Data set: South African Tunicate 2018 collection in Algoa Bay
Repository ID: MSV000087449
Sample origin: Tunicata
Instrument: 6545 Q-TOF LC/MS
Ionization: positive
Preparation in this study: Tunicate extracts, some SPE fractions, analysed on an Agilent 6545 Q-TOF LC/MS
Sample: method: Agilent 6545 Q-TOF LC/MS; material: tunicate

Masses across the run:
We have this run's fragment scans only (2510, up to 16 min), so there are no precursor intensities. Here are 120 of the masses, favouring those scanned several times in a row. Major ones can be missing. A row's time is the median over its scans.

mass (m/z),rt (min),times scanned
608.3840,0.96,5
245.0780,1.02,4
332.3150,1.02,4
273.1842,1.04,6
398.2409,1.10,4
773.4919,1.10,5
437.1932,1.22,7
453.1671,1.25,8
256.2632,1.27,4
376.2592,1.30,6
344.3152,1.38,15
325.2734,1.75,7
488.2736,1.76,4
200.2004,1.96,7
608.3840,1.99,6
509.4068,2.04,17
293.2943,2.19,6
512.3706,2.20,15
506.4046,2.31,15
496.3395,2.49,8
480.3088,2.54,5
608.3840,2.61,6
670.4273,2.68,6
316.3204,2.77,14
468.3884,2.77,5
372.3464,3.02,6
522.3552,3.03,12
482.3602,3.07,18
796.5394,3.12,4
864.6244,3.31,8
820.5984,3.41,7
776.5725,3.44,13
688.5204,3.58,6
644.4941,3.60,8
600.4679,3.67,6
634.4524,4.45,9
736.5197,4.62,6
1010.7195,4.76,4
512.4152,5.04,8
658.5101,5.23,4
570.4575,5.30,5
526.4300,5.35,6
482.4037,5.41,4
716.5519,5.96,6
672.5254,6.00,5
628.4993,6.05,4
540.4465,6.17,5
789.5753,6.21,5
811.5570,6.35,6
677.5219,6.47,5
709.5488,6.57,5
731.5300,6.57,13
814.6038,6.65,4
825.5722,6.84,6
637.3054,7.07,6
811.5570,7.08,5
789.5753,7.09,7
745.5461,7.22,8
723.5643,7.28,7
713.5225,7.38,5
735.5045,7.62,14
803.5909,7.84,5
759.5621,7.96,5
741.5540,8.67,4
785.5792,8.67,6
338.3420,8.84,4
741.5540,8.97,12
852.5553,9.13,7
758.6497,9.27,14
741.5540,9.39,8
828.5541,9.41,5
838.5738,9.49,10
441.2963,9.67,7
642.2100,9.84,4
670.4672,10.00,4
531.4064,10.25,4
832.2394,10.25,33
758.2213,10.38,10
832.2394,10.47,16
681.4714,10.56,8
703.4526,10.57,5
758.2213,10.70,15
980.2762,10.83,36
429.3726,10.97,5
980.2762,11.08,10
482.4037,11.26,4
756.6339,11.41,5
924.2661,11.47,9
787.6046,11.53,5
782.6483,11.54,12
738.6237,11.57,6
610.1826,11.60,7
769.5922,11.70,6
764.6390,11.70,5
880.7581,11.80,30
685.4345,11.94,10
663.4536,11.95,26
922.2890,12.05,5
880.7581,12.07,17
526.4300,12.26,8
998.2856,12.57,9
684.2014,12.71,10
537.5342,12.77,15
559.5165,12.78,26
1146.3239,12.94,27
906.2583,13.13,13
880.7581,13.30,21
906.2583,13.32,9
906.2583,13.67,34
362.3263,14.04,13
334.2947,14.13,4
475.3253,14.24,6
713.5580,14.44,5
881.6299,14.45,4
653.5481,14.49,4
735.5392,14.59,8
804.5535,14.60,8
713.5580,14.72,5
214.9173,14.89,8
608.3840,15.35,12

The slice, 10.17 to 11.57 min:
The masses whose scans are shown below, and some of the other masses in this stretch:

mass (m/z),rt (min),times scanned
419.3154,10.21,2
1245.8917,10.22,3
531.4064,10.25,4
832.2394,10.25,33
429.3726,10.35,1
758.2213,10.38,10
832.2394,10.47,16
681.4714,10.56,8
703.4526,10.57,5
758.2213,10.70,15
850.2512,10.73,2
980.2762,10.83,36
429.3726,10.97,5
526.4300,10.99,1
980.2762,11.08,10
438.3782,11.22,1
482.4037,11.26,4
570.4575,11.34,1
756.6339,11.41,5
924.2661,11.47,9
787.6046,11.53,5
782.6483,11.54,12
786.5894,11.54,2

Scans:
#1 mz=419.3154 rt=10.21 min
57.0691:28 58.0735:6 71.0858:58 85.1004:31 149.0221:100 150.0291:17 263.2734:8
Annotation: Low-mass fragments fit 150.0291 C6H4N3O2+, 85.1004 C6H13+, 71.0858 C5H11+, 57.0691 C4H9+.

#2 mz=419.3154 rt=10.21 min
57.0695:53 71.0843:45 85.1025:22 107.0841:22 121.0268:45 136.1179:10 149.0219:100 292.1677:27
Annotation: Composition C26H43O4+; not identified further. A better scan would help confirm this.

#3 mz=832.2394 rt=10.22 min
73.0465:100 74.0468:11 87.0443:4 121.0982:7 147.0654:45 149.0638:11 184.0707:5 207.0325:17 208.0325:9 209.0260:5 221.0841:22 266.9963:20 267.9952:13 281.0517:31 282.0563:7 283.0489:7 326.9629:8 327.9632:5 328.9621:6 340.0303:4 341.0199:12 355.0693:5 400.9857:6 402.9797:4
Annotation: Reads as siloxane background ion. Confidence 0.95.

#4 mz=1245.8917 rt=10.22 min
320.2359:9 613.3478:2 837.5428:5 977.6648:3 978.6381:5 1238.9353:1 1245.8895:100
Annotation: Best ion formula, uncertain: C64H117N12O12+. Confidence 0.55.
Fragment ions: 1245.8895 = precursor | 978.6381 = C47H84N11O11+ | 977.6648 = C50H89N8O11+ | 320.2359 = C23H30N+
Chance of each structure: CC=CCC(C)C(O)C1C(=O)NC(CC)C(=O)N(C)C2CCCN(C2=O)C(CC(C)C)C(=O)NC(C(C)C)C(=O)N(C)C(CC(C)C)C(=O)NC(C)C(=O)NC(C)C(=O)N(C)C(CC(C)C)C(=O)N(C)C(CC(C)C)C(=O)N(C)C(C(C)C)C(=O)N1C as [M+NH4]+ 0.16 | C=C1C(=O)N(C)C(CC(C)C)C(=O)NC(C(C)C)C(=O)N(C)C(CC(C)C)C(=O)NC(C)C(=O)NC(C)C(=O)N(C)C(CC(C)C)C(=O)N(C)C(CC(C)C)C(=O)N(C)C(C(C)C)C(=O)N(C)C(C(O)C(C)CC=CC)C(=O)NC(C(C)C)C(=O)N1C as [M+NH4]+ 0.06 | CC=CCC(C)C(O)C1C(=O)NC(CC)C(=O)N(C)C(CCN)C(=O)N(C)C(C(C)CC)C(=O)NC(C(C)C)C(=O)N(C)C(CC(C)C)C(=O)NC(C)C(=O)NC(C)C(=O)N(C)C(CC(C)C)C(=O)N(C)C(CC(C)C)C(=O)N(C)C(C(C)C)C(=O)N1C as [M+H]+ 0.04 | CC=CCC(C)C(O)C1C(=O)NC(CC)C(=O)N(C)CC(=O)N(C)C(CC(C)C)C(=O)NC(C(C)C)C(=O)N(C)C(CC(C)C)C(=O)NC(C)C(=O)N2CCCC2C(=O)N(C)C(CC(C)C)C(=O)N(C)C(CC(C)C)C(=O)N(C)C(C(C)C)C(=O)N1C as [M+NH4]+ 0.03 | C=CC=CCC(C)C(O)C1C(=O)NC(C(C)C)C(=O)N(C)CC(=O)N(C)C(CC(C)C)C(=O)NC(C(C)C)C(=O)N(C)C(CC(C)C)C(=O)NC(C)C(=O)NC(C)C(=O)N(C)C(CC(C)C)C(=O)N(C)C(CC(C)C)C(=O)N(C)C(C(C)C)C(=O)N1C as [M+NH4]+ 0.03 | none of these 0.68

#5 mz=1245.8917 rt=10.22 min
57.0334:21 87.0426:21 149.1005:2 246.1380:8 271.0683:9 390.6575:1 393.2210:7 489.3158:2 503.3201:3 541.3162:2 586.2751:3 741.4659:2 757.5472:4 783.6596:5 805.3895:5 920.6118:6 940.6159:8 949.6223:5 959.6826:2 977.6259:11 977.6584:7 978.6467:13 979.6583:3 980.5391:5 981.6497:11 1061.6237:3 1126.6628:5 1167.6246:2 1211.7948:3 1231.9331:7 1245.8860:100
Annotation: Best ion formula, uncertain: C64H117N12O12+. Confidence 0.57.
Fragment ions: 1245.8860 = precursor | 978.6467 = C50H88N7O12+ | 977.6584 = C50H89N8O11+ | 977.6259 = C49H85N8O12+ | 920.6118 = C41H82N11O12+ | 57.0334 = C3H5O+
Chance of each structure for C64H113N11O12 [M+NH4]+: CC=CCC(C)C(O)C1C(=O)NC(CC)C(=O)N(C)C2CCCN(C2=O)C(CC(C)C)C(=O)NC(C(C)C)C(=O)N(C)C(CC(C)C)C(=O)NC(C)C(=O)NC(C)C(=O)N(C)C(CC(C)C)C(=O)N(C)C(CC(C)C)C(=O)N(C)C(C(C)C)C(=O)N1C 0.11 | C=C1C(=O)N(C)C(CC(C)C)C(=O)NC(C(C)C)C(=O)N(C)C(CC(C)C)C(=O)NC(C)C(=O)NC(C)C(=O)N(C)C(CC(C)C)C(=O)N(C)C(CC(C)C)C(=O)N(C)C(C(C)C)C(=O)N(C)C(C(O)C(C)CC=CC)C(=O)NC(C(C)C)C(=O)N1C 0.09 | CC=CCC(C)C(O)C1C(=O)NC(CC)C(=O)N(C)CC(=O)N(C)C(CC(C)C)C(=O)NC(C(C)C)C(=O)N(C)C(CC(C)C)C(=O)NC(C)C(=O)N2CCCC2C(=O)N(C)C(CC(C)C)C(=O)N(C)C(CC(C)C)C(=O)N(C)C(C(C)C)C(=O)N1C 0.04 | C=CC=C(C)CC(C)C(O)C1C(=O)NC(CC)C(=O)N(C)CC(=O)N(C)C(CC(C)C)C(=O)NC(C(C)C)C(=O)N(C)C(CC(C)C)C(=O)NC(C)C(=O)NC(C)C(=O)N(C)C(CC(C)C)C(=O)N(C)C(CC(C)C)C(=O)N(C)C(C(C)C)C(=O)N1C 0.04 | C=CC=CCC(C)C(O)C1C(=O)NC(C(C)C)C(=O)N(C)CC(=O)N(C)C(CC(C)C)C(=O)NC(C(C)C)C(=O)N(C)C(CC(C)C)C(=O)NC(C)C(=O)NC(C)C(=O)N(C)C(CC(C)C)C(=O)N(C)C(CC(C)C)C(=O)N(C)C(C(C)C)C(=O)N1C 0.04 | none of these 0.68

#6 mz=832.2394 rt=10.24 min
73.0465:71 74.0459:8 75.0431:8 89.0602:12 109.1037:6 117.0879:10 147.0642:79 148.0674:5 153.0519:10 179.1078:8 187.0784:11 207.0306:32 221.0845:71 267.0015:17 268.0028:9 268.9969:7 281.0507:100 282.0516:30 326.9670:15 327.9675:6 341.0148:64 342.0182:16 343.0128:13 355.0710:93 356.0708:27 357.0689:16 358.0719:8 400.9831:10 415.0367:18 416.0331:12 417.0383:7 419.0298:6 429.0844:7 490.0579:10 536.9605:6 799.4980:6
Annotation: Low-mass fragments fit 89.0602 C4H9O2+, 75.0431 C3H7O2+.

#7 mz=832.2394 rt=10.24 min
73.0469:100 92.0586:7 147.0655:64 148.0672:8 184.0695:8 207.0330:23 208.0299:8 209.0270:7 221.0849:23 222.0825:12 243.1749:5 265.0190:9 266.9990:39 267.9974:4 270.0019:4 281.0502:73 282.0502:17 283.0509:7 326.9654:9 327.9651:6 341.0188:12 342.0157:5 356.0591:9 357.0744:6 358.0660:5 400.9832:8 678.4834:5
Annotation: Reads as siloxane background ion. Confidence 0.95.

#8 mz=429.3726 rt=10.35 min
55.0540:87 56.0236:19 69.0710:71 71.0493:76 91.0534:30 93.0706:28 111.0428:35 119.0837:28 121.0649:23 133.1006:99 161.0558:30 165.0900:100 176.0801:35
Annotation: Best ion formula, uncertain: C29H49O2+. Confidence 0.82.
Fragment ions: 165.0900 = C10H13O2+ | 133.1006 = C10H13+ | 121.0649 = C8H9O+ | 93.0706 = C7H9+ | 91.0534 = C7H7+ | 71.0493 = C4H7O+ | 55.0540 = C4H7+

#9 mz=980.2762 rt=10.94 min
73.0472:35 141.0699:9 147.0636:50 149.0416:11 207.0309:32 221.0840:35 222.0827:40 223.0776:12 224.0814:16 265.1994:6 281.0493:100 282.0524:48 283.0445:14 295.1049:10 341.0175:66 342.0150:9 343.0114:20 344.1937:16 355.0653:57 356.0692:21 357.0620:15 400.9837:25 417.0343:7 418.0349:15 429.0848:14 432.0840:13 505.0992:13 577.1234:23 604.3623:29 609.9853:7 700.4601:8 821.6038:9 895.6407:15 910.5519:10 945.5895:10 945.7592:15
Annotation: Reads as siloxane background ion. Confidence 0.95.

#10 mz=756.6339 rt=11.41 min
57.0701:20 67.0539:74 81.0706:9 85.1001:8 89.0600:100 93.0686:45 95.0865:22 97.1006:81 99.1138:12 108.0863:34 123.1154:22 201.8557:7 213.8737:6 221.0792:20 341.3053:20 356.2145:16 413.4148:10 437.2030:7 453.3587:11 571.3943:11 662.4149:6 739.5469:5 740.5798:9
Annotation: Best ion formula, uncertain: C44H86NO8+. Confidence 0.80.
Fragment ions: 453.3587 = C27H49O5+ | 413.4148 = C30H53+ | 341.3053 = C21H41O3+ | 97.1006 = C7H13+ | 85.1001 = C6H13+ | 81.0706 = C6H9+ | 67.0539 = C5H7+ | 57.0701 = C4H9+

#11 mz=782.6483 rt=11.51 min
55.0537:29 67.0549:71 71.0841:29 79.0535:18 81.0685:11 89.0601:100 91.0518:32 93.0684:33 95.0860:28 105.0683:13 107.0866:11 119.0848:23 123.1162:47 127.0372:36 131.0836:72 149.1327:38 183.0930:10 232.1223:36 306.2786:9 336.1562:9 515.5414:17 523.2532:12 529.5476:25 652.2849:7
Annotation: Low-mass fragments fit 149.1327 C11H17+, 123.1162 C9H15+, 119.0848 C9H11+, 95.0860 C7H11+, 89.0601 C4H9O2+, 79.0535 C6H7+, 67.0549 C5H7+, 55.0537 C4H7+. Often a marker: 89.0601 (polyethylene glycol unit); isomers are possible.

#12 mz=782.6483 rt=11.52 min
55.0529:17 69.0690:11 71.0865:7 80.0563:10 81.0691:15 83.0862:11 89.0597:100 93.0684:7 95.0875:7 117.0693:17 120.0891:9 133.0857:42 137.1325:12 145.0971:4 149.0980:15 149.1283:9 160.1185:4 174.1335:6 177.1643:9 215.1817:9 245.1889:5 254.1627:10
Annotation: Low-mass fragments fit 149.1283 C6H17N2O2+, 137.1325 C10H17+, 117.0693 C9H9+, 89.0597 C4H9O2+, 83.0862 C6H11+, 81.0691 C6H9+, 69.0690 C5H9+. Often a marker: 89.0597 (polyethylene glycol unit); isomers are possible.

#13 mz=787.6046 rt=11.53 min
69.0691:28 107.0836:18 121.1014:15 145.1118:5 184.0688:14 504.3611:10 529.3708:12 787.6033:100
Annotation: Low-mass fragments fit 121.1014 C9H13+, 69.0691 C5H9+.

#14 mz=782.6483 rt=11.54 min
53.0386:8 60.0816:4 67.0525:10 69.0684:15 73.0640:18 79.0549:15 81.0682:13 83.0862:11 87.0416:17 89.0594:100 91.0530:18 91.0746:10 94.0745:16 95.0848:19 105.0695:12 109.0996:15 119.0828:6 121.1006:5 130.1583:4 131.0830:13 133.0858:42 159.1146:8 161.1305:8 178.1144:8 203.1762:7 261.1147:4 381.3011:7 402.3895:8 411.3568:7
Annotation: Low-mass fragments fit 121.1006 C9H13+, 105.0695 C8H9+, 95.0848 C7H11+, 91.0746 C4H11O2+, 89.0594 C4H9O2+, 83.0862 C6H11+, 79.0549 C6H7+, 53.0386 C4H5+. Often a marker: 89.0594 (polyethylene glycol unit); isomers are possible.

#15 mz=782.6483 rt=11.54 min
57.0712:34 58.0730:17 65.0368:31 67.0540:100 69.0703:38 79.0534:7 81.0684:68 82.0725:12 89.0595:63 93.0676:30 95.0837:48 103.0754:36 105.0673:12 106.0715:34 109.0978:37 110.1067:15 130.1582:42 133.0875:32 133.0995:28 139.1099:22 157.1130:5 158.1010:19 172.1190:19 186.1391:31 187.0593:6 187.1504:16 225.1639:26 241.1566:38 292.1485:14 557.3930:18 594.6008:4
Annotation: Low-mass fragments fit 172.1190 C6H14N5O+, 130.1582 C8H20N+, 103.0754 C5H11O2+, 89.0595 C4H9O2+, 79.0534 C6H7+, 69.0703 C5H9+, 67.0540 C5H7+. Often a marker: 89.0595 (polyethylene glycol unit); isomers are possible.

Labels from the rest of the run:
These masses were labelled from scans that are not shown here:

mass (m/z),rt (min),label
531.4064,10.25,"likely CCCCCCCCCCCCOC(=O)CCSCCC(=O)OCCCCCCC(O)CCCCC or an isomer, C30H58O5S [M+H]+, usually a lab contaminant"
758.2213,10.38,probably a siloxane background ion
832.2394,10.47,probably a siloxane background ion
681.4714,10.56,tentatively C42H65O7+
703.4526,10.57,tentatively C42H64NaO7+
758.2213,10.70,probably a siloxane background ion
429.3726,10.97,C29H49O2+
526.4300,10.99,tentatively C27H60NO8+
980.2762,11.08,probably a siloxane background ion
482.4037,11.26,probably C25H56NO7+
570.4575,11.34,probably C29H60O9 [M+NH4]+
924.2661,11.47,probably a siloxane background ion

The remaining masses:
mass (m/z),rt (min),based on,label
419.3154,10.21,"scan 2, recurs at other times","probably C26H43O4+ (perhaps background, or a peak's tail)"
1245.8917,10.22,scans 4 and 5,tentatively C64H117N12O12+
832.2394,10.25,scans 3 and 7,probably a siloxane background ion
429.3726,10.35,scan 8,tentatively C29H49O2+
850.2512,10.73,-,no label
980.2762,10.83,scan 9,probably a siloxane background ion
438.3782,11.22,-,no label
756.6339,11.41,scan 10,tentatively C44H86NO8+
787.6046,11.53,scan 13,no label
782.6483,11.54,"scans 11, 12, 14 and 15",no label
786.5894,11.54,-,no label